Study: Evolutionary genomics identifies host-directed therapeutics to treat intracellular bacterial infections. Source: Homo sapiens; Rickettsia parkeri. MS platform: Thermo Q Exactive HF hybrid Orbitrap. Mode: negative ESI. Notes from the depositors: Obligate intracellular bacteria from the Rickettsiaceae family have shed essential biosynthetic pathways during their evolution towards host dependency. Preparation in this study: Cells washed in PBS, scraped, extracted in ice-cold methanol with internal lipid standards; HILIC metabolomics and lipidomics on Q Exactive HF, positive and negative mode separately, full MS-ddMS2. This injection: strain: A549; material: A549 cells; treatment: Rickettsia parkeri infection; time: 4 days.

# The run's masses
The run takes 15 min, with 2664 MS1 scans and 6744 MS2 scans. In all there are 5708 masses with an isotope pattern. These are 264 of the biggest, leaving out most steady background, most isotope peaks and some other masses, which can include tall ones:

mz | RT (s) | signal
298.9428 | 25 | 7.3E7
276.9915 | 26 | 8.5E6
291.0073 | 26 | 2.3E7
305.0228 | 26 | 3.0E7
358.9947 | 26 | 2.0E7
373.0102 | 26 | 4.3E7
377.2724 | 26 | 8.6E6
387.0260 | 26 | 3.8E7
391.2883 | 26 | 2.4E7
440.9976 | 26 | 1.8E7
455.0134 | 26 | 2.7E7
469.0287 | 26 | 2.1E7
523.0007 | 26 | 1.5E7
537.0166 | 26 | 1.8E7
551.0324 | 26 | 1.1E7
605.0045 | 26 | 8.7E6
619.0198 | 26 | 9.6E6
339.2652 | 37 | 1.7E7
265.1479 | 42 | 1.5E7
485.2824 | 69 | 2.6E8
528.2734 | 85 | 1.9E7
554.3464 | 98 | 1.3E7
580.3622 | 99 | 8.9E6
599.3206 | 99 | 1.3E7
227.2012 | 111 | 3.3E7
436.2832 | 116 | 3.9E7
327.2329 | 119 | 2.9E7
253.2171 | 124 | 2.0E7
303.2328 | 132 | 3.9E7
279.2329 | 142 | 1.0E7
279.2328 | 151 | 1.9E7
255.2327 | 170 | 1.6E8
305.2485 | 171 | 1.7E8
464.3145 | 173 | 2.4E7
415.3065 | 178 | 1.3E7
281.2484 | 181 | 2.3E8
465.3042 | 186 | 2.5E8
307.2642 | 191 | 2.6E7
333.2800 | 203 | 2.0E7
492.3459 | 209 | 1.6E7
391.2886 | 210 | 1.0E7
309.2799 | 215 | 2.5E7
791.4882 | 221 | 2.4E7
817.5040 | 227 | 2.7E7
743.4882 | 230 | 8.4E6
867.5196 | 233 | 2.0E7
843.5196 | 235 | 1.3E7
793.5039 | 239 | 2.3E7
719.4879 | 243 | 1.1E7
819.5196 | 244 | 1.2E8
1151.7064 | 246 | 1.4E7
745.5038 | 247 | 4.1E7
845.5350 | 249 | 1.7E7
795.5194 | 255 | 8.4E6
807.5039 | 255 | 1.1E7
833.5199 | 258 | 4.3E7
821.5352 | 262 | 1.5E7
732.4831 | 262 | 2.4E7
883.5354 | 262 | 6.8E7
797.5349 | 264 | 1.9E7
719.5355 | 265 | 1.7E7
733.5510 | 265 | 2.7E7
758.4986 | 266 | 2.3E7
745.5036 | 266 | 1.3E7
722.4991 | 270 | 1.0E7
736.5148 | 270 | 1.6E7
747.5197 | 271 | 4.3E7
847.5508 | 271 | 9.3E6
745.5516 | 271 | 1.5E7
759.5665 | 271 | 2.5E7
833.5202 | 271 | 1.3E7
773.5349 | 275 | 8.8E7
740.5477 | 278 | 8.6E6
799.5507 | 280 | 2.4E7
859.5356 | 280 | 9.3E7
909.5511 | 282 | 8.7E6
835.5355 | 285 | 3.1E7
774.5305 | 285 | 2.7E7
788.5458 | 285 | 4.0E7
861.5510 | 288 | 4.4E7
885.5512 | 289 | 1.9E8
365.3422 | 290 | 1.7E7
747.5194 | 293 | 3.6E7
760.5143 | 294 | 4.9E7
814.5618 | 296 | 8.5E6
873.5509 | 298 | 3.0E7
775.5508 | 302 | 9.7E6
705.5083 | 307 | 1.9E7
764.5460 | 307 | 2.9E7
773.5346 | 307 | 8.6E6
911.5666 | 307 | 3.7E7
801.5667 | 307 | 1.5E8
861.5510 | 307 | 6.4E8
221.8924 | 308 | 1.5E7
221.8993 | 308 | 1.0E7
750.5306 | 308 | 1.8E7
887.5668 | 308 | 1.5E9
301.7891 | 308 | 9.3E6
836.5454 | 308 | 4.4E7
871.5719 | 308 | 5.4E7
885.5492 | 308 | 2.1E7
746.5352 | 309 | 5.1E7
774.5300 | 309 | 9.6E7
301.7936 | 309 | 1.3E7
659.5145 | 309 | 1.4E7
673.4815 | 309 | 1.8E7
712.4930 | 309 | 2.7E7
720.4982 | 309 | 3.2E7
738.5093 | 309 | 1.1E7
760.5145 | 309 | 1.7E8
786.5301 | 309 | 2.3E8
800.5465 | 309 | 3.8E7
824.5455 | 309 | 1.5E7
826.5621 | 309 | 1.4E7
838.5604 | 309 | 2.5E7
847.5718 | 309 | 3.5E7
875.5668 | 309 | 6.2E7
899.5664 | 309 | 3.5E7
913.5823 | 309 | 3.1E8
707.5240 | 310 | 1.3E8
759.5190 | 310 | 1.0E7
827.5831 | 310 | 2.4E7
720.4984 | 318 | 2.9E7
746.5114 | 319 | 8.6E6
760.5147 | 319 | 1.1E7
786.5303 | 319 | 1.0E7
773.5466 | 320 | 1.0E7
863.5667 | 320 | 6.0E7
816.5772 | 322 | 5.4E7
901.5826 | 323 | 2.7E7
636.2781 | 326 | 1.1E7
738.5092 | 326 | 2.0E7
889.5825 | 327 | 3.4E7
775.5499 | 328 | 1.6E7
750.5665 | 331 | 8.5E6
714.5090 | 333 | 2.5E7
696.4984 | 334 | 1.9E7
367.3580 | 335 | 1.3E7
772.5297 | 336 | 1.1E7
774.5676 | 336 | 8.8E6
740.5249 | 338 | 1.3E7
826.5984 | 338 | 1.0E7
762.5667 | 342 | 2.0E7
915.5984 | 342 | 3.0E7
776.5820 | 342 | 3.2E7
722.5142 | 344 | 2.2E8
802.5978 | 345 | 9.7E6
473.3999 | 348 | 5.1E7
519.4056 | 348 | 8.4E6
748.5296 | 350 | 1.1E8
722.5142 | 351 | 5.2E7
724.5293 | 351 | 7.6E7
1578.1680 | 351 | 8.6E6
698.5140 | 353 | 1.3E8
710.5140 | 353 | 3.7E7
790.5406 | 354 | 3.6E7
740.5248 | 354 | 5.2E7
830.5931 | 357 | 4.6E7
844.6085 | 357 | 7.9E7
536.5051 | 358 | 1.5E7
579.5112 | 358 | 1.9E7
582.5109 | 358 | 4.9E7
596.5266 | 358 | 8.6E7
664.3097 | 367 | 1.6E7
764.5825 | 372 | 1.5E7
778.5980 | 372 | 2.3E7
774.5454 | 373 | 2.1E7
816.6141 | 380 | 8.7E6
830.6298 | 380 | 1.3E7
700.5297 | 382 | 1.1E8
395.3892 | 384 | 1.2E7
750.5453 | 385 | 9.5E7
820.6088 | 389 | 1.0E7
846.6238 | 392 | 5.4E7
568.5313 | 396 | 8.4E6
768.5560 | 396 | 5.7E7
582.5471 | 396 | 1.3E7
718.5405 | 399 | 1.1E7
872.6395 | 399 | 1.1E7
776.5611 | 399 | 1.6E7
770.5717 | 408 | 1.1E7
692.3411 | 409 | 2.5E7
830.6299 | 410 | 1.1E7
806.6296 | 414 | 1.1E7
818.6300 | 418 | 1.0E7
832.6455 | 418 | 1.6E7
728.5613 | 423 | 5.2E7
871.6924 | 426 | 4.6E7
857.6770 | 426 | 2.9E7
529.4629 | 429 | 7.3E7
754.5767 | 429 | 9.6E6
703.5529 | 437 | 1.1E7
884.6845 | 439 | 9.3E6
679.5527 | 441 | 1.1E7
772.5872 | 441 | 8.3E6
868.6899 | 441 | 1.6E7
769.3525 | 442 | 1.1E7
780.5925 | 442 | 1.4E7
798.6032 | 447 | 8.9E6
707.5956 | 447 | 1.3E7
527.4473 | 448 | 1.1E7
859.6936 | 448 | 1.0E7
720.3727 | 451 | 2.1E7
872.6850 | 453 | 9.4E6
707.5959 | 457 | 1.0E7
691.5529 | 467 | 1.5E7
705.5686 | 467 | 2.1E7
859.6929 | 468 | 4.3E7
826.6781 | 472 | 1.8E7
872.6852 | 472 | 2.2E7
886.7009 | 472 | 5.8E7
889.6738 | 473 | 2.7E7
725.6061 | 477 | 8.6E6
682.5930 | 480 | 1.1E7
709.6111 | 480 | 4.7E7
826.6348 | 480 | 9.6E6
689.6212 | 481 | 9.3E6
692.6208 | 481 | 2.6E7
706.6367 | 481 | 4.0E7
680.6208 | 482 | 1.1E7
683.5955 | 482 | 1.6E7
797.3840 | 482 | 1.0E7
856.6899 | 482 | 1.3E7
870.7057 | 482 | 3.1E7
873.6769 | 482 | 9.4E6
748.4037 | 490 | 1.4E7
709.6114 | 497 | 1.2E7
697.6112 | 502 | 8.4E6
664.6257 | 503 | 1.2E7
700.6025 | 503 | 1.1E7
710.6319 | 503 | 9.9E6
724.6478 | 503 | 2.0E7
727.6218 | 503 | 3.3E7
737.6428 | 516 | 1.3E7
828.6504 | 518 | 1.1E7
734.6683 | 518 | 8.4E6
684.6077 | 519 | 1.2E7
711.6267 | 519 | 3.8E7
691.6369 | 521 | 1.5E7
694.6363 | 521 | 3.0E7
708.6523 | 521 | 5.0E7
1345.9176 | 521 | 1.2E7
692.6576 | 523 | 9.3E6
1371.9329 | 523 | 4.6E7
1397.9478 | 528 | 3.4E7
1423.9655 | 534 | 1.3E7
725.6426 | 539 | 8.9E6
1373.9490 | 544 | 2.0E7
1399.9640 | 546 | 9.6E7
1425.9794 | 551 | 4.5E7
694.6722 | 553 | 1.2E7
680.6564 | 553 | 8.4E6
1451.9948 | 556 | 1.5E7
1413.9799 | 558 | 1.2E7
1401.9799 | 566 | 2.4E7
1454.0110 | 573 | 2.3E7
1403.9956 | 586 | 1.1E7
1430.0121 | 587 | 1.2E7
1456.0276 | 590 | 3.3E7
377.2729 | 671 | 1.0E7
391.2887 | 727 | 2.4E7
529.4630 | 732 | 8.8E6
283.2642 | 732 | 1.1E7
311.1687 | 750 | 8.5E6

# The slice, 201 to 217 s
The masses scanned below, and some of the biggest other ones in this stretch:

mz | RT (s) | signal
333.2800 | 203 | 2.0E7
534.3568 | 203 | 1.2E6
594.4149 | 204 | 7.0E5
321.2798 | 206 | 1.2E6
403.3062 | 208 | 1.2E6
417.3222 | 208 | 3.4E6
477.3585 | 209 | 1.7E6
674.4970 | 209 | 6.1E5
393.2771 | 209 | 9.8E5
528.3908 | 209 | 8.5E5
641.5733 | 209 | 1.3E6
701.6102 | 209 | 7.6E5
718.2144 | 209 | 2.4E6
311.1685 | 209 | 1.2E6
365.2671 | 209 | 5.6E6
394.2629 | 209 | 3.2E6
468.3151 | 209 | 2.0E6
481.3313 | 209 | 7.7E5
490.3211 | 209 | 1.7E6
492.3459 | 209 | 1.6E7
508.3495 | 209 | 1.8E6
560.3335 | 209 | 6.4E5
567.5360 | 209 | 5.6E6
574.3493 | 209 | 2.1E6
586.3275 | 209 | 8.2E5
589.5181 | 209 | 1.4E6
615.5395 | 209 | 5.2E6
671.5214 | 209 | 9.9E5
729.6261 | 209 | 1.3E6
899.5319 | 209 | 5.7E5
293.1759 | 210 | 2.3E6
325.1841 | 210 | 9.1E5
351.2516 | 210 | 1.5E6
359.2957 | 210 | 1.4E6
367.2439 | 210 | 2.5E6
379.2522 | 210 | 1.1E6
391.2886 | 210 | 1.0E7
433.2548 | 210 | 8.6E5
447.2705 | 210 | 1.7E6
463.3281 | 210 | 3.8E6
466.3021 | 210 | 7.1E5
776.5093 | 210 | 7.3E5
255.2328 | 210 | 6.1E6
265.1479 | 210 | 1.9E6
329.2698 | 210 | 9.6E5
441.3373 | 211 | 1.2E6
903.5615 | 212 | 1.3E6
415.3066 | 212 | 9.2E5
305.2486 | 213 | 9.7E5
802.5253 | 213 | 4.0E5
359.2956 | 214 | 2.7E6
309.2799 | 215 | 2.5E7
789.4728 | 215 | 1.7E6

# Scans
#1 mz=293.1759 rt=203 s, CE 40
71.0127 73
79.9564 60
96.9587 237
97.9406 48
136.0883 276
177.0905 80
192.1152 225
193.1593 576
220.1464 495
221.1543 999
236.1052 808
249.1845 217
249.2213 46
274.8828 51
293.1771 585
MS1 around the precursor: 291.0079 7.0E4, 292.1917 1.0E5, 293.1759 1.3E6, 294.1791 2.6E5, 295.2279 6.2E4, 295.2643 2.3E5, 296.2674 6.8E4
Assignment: The ion is best explained as C17H25O4-.

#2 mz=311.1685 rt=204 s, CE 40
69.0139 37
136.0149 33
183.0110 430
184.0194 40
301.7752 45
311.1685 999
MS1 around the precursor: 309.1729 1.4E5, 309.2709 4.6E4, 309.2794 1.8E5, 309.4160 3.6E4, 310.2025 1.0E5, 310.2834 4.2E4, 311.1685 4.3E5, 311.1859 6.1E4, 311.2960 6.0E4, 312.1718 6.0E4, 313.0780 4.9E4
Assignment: C17H27O3S-; most likely C17H28O3S as [M-H]-. No structure assigned. This scan alone may not settle the call. Estimated probability 0.92.
Ranked candidates for C17H28O3S [M-H]-:
4-undecan-3-ylbenzenesulfonic acid, CCCCCCCCC(CC)c1ccc(S(=O)(=O)O)cc1, p=12%
4-undecan-6-ylbenzenesulfonic acid, CCCCCC(CCCCC)c1ccc(S(=O)(=O)O)cc1, p=10%
C11-LAS, CCCCCCC(CCCC)c1ccc(S(=O)(=O)O)cc1, p=6%
4-undecan-2-ylbenzenesulfonic acid, CCCCCCCCCC(C)c1ccc(S(=O)(=O)O)cc1, p=6%
other, p=66%

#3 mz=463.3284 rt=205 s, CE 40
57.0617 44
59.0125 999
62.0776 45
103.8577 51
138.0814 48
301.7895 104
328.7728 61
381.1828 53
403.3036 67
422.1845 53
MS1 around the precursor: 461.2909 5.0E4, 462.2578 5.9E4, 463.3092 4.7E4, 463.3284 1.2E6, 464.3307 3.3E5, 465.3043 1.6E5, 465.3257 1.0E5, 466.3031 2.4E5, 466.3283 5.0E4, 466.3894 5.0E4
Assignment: Ion formula probably C24H47O8-. This scan alone may not settle the call.

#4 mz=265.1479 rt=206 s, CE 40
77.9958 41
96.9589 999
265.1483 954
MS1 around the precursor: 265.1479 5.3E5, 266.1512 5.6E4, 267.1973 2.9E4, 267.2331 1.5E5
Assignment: Ion formula probably C12H25O4S-.

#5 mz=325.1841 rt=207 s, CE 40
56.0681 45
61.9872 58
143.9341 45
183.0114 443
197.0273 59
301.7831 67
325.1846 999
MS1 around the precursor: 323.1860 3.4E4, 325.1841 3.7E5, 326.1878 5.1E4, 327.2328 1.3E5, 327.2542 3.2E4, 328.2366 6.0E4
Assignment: Fragment formulas: 197.0273 C9H9O3S-, 183.0114 C8H7O3S-. Ion formula probably C18H29O3S-. Estimated probability 0.66.

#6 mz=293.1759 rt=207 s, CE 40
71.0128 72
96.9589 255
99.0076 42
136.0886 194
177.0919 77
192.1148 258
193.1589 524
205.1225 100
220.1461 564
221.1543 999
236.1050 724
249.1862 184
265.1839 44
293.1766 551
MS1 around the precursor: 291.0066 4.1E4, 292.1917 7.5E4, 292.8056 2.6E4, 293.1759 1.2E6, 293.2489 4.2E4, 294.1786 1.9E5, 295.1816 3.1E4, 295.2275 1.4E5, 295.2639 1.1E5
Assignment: The ion is best explained as C17H25O4-.

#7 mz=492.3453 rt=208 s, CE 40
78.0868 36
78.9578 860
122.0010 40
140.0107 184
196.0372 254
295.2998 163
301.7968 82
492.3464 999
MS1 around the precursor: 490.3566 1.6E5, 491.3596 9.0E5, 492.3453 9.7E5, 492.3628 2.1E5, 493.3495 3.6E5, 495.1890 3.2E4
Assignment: The ion is C25H51NO6P-.

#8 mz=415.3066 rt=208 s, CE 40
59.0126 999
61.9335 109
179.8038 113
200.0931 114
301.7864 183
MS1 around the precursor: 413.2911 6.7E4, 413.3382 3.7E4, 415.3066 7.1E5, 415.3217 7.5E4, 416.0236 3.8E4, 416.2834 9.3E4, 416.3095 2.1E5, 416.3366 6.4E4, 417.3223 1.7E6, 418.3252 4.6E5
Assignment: Ion formula probably C23H43O6-. This scan alone may not settle the call.

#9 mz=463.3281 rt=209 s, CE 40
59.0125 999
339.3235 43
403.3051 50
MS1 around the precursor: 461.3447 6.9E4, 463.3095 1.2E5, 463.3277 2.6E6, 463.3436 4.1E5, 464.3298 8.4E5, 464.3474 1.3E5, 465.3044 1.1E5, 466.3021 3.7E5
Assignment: Ion formula probably C24H47O8-. This scan alone may not settle the call.

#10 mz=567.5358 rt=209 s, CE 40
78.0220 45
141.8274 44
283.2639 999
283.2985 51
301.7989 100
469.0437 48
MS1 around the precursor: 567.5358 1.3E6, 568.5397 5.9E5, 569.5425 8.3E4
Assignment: Ion formula probably C36H71O4-. Estimated probability 0.85.

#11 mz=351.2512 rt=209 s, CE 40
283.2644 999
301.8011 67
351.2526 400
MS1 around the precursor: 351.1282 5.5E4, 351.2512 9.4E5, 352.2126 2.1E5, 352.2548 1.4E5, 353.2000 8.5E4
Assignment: Ion formula probably C19H36NaO4-. Another ion of the same compound would help confirm this. Estimated probability 0.70.

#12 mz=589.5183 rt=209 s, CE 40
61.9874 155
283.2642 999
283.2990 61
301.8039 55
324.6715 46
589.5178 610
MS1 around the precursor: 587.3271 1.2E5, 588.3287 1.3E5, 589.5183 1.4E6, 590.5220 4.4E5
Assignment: The ion is C36H70NaO4-. Another ion of the same compound would help confirm this. Estimated probability 0.96.

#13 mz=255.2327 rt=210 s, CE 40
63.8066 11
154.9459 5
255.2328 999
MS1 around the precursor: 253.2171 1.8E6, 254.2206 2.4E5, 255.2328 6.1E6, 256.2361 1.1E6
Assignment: Ion formula probably C16H31O2-. This scan alone may not settle the call.

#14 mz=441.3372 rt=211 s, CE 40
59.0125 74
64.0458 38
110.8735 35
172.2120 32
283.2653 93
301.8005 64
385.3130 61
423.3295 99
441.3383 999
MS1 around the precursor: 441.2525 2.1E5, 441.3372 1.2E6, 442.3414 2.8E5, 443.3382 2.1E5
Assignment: Ion formula probably C29H45O3-. This scan alone may not settle the call.

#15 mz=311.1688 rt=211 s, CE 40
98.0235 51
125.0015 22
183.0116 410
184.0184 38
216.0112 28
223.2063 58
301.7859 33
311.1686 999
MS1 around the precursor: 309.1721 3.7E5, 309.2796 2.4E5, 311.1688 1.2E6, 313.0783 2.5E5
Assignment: C17H27O3S-; most likely C17H28O3S as [M-H]-. No structure assigned. Estimated probability 0.93. Likely class: Benzene and substituted derivatives. This scan alone may not settle the call.
Ranked candidates for C17H28O3S [M-H]-:
4-undecan-3-ylbenzenesulfonic acid, CCCCCCCCC(CC)c1ccc(S(=O)(=O)O)cc1, p=12%
4-undecan-6-ylbenzenesulfonic acid, CCCCCC(CCCCC)c1ccc(S(=O)(=O)O)cc1, p=10%
C11-LAS, CCCCCCC(CCCC)c1ccc(S(=O)(=O)O)cc1, p=6%
4-undecan-2-ylbenzenesulfonic acid, CCCCCCCCCC(C)c1ccc(S(=O)(=O)O)cc1, p=6%
other, p=66%

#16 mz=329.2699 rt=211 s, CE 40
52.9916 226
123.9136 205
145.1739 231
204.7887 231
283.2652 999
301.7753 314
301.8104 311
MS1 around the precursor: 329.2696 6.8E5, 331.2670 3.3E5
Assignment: The ion is C19H37O4-. Some main peaks are unassigned, so the spectrum may be mixed.

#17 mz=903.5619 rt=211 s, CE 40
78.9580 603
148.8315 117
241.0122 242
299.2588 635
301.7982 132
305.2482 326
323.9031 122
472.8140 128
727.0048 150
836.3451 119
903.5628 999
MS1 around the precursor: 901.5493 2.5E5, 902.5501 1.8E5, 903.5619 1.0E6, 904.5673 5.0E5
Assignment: Lipid PI 38:3;O (C47H85O14P, [M-H]-); chains and positions are not fixed. Estimated probability 0.90.

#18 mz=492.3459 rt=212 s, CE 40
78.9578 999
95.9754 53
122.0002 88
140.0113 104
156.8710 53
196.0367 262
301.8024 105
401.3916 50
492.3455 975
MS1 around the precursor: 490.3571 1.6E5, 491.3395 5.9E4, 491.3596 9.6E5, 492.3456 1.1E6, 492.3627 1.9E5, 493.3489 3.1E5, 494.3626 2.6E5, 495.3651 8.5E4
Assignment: The ion is C25H51NO6P-. This scan alone may not settle the call.

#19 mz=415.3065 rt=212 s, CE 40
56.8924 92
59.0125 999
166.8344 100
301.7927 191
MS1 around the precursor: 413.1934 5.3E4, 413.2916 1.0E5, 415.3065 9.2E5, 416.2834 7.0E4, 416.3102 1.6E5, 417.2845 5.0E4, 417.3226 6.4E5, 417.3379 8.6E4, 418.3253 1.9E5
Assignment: Ion formula probably C23H43O6-. This scan alone may not settle the call.

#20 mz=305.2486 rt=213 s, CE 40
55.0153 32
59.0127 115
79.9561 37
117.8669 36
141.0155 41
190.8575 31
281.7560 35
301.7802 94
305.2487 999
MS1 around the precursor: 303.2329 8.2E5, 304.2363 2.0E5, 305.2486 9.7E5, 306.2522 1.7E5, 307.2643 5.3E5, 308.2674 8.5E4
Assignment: Ion formula probably C20H33O2-.

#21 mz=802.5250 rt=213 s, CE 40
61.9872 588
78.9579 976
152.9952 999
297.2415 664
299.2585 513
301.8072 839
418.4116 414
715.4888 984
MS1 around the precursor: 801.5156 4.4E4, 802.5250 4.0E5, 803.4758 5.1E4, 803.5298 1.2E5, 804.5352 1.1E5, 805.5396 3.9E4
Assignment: Ion formula probably C42H77NO11P-.

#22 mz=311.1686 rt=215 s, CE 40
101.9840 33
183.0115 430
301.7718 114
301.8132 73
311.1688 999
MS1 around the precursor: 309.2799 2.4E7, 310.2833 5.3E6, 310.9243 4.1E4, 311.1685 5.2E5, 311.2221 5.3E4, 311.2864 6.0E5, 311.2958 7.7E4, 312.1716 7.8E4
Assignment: Ion formula probably C17H27O3S-. Estimated probability 0.60. The spectrum may be mixed.
Ranked candidates for C17H28O3S [M-H]-:
C11-LAS, CCCCCCC(CCCC)c1ccc(S(=O)(=O)O)cc1, p=25%
4-undecan-3-ylbenzenesulfonic acid, CCCCCCCCC(CC)c1ccc(S(=O)(=O)O)cc1, p=5%
other, p=70%

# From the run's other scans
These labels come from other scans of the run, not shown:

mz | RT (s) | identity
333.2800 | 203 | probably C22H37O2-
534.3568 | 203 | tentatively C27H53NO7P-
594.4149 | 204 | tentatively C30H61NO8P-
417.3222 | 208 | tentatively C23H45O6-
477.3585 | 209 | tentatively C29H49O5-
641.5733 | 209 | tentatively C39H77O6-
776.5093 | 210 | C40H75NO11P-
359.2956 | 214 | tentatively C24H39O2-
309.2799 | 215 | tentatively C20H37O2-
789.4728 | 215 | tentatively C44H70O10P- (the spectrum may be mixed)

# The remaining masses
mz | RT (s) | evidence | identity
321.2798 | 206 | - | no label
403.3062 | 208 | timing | probably [M+HCOO]- of the molecule that gives 417.3222 (tentatively C21H42O4)
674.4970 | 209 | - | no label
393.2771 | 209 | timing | probably [M+Cl]- of the molecule that gives 417.3222 (tentatively C21H42O4)
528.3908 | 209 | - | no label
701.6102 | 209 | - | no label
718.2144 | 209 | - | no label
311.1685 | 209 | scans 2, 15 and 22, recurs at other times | probably C17H28O3S [M-H]- (perhaps background, or a peak's tail)
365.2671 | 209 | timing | probably [M-H+CH3COONa]- of the molecule that gives 329.2698 (C18H36O2)
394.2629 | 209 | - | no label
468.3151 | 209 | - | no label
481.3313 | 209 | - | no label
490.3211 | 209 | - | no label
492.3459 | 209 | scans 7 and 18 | probably C25H51NO6P-, which with 560.3335 and 574.3493 fits [M-H]- of C25H52NO6P
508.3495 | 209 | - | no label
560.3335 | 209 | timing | probably [M-H+HCOONa]- of the molecule that gives 492.3459 (C25H52NO6P)
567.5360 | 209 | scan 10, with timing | probably [2M-H]- of the molecule that gives 329.2698 (C18H36O2)
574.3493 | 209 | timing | probably [M-H+CH3COONa]- of the molecule that gives 492.3459 (C25H52NO6P)
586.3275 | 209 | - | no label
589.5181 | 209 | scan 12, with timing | probably [2M+Na-2H]- of the molecule that gives 329.2698 (C18H36O2)
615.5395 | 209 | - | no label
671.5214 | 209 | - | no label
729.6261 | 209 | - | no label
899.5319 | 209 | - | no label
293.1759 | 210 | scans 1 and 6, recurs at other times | C17H25O4- (perhaps background, or a peak's tail)
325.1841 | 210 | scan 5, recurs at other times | tentatively C18H29O3S- (perhaps background, or a peak's tail)
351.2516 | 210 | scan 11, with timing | probably [M-H+HCOONa]- of the molecule that gives 329.2698 (C18H36O2)
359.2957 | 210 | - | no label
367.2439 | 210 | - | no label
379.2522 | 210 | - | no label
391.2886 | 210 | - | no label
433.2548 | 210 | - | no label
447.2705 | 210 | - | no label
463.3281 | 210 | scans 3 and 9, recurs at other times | tentatively C24H47O8- (perhaps background, or a peak's tail)
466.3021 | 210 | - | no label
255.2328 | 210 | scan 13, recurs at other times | tentatively C16H31O2- (perhaps background, or a peak's tail)
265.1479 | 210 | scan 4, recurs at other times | tentatively C12H25O4S- (perhaps background, or a peak's tail)
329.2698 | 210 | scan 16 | probably C19H37O4- (the spectrum may be mixed), which with 351.2516, 365.2671, 567.5360 and 589.5181 fits [M+HCOO]- of C18H36O2
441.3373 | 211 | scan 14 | tentatively C29H45O3-
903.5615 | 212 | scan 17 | PI 38:3;O, C47H85O14P [M-H]-
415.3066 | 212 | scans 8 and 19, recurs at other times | tentatively C23H43O6- (perhaps background, or a peak's tail)
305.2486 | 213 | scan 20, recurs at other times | tentatively C20H33O2- (perhaps background, or a peak's tail)
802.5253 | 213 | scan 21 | tentatively C42H77NO11P-

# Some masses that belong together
- At 208 s, 3 masses probably come from one molecule, C21H42O4: 417.3222 [M+CH3COO]-, 403.3062 [M+HCOO]- and 393.2771 [M+Cl]-.
- At 209 s, 3 masses probably come from one molecule, C25H52NO6P: 492.3459 [M-H]-, 560.3335 [M-H+HCOONa]- and 574.3493 [M-H+CH3COONa]-.
- At 210 s, 5 masses probably come from one molecule, C18H36O2: 329.2698 [M+HCOO]-, 351.2516 [M-H+HCOONa]-, 365.2671 [M-H+CH3COONa]-, 567.5360 [2M-H]- and 589.5181 [2M+Na-2H]-.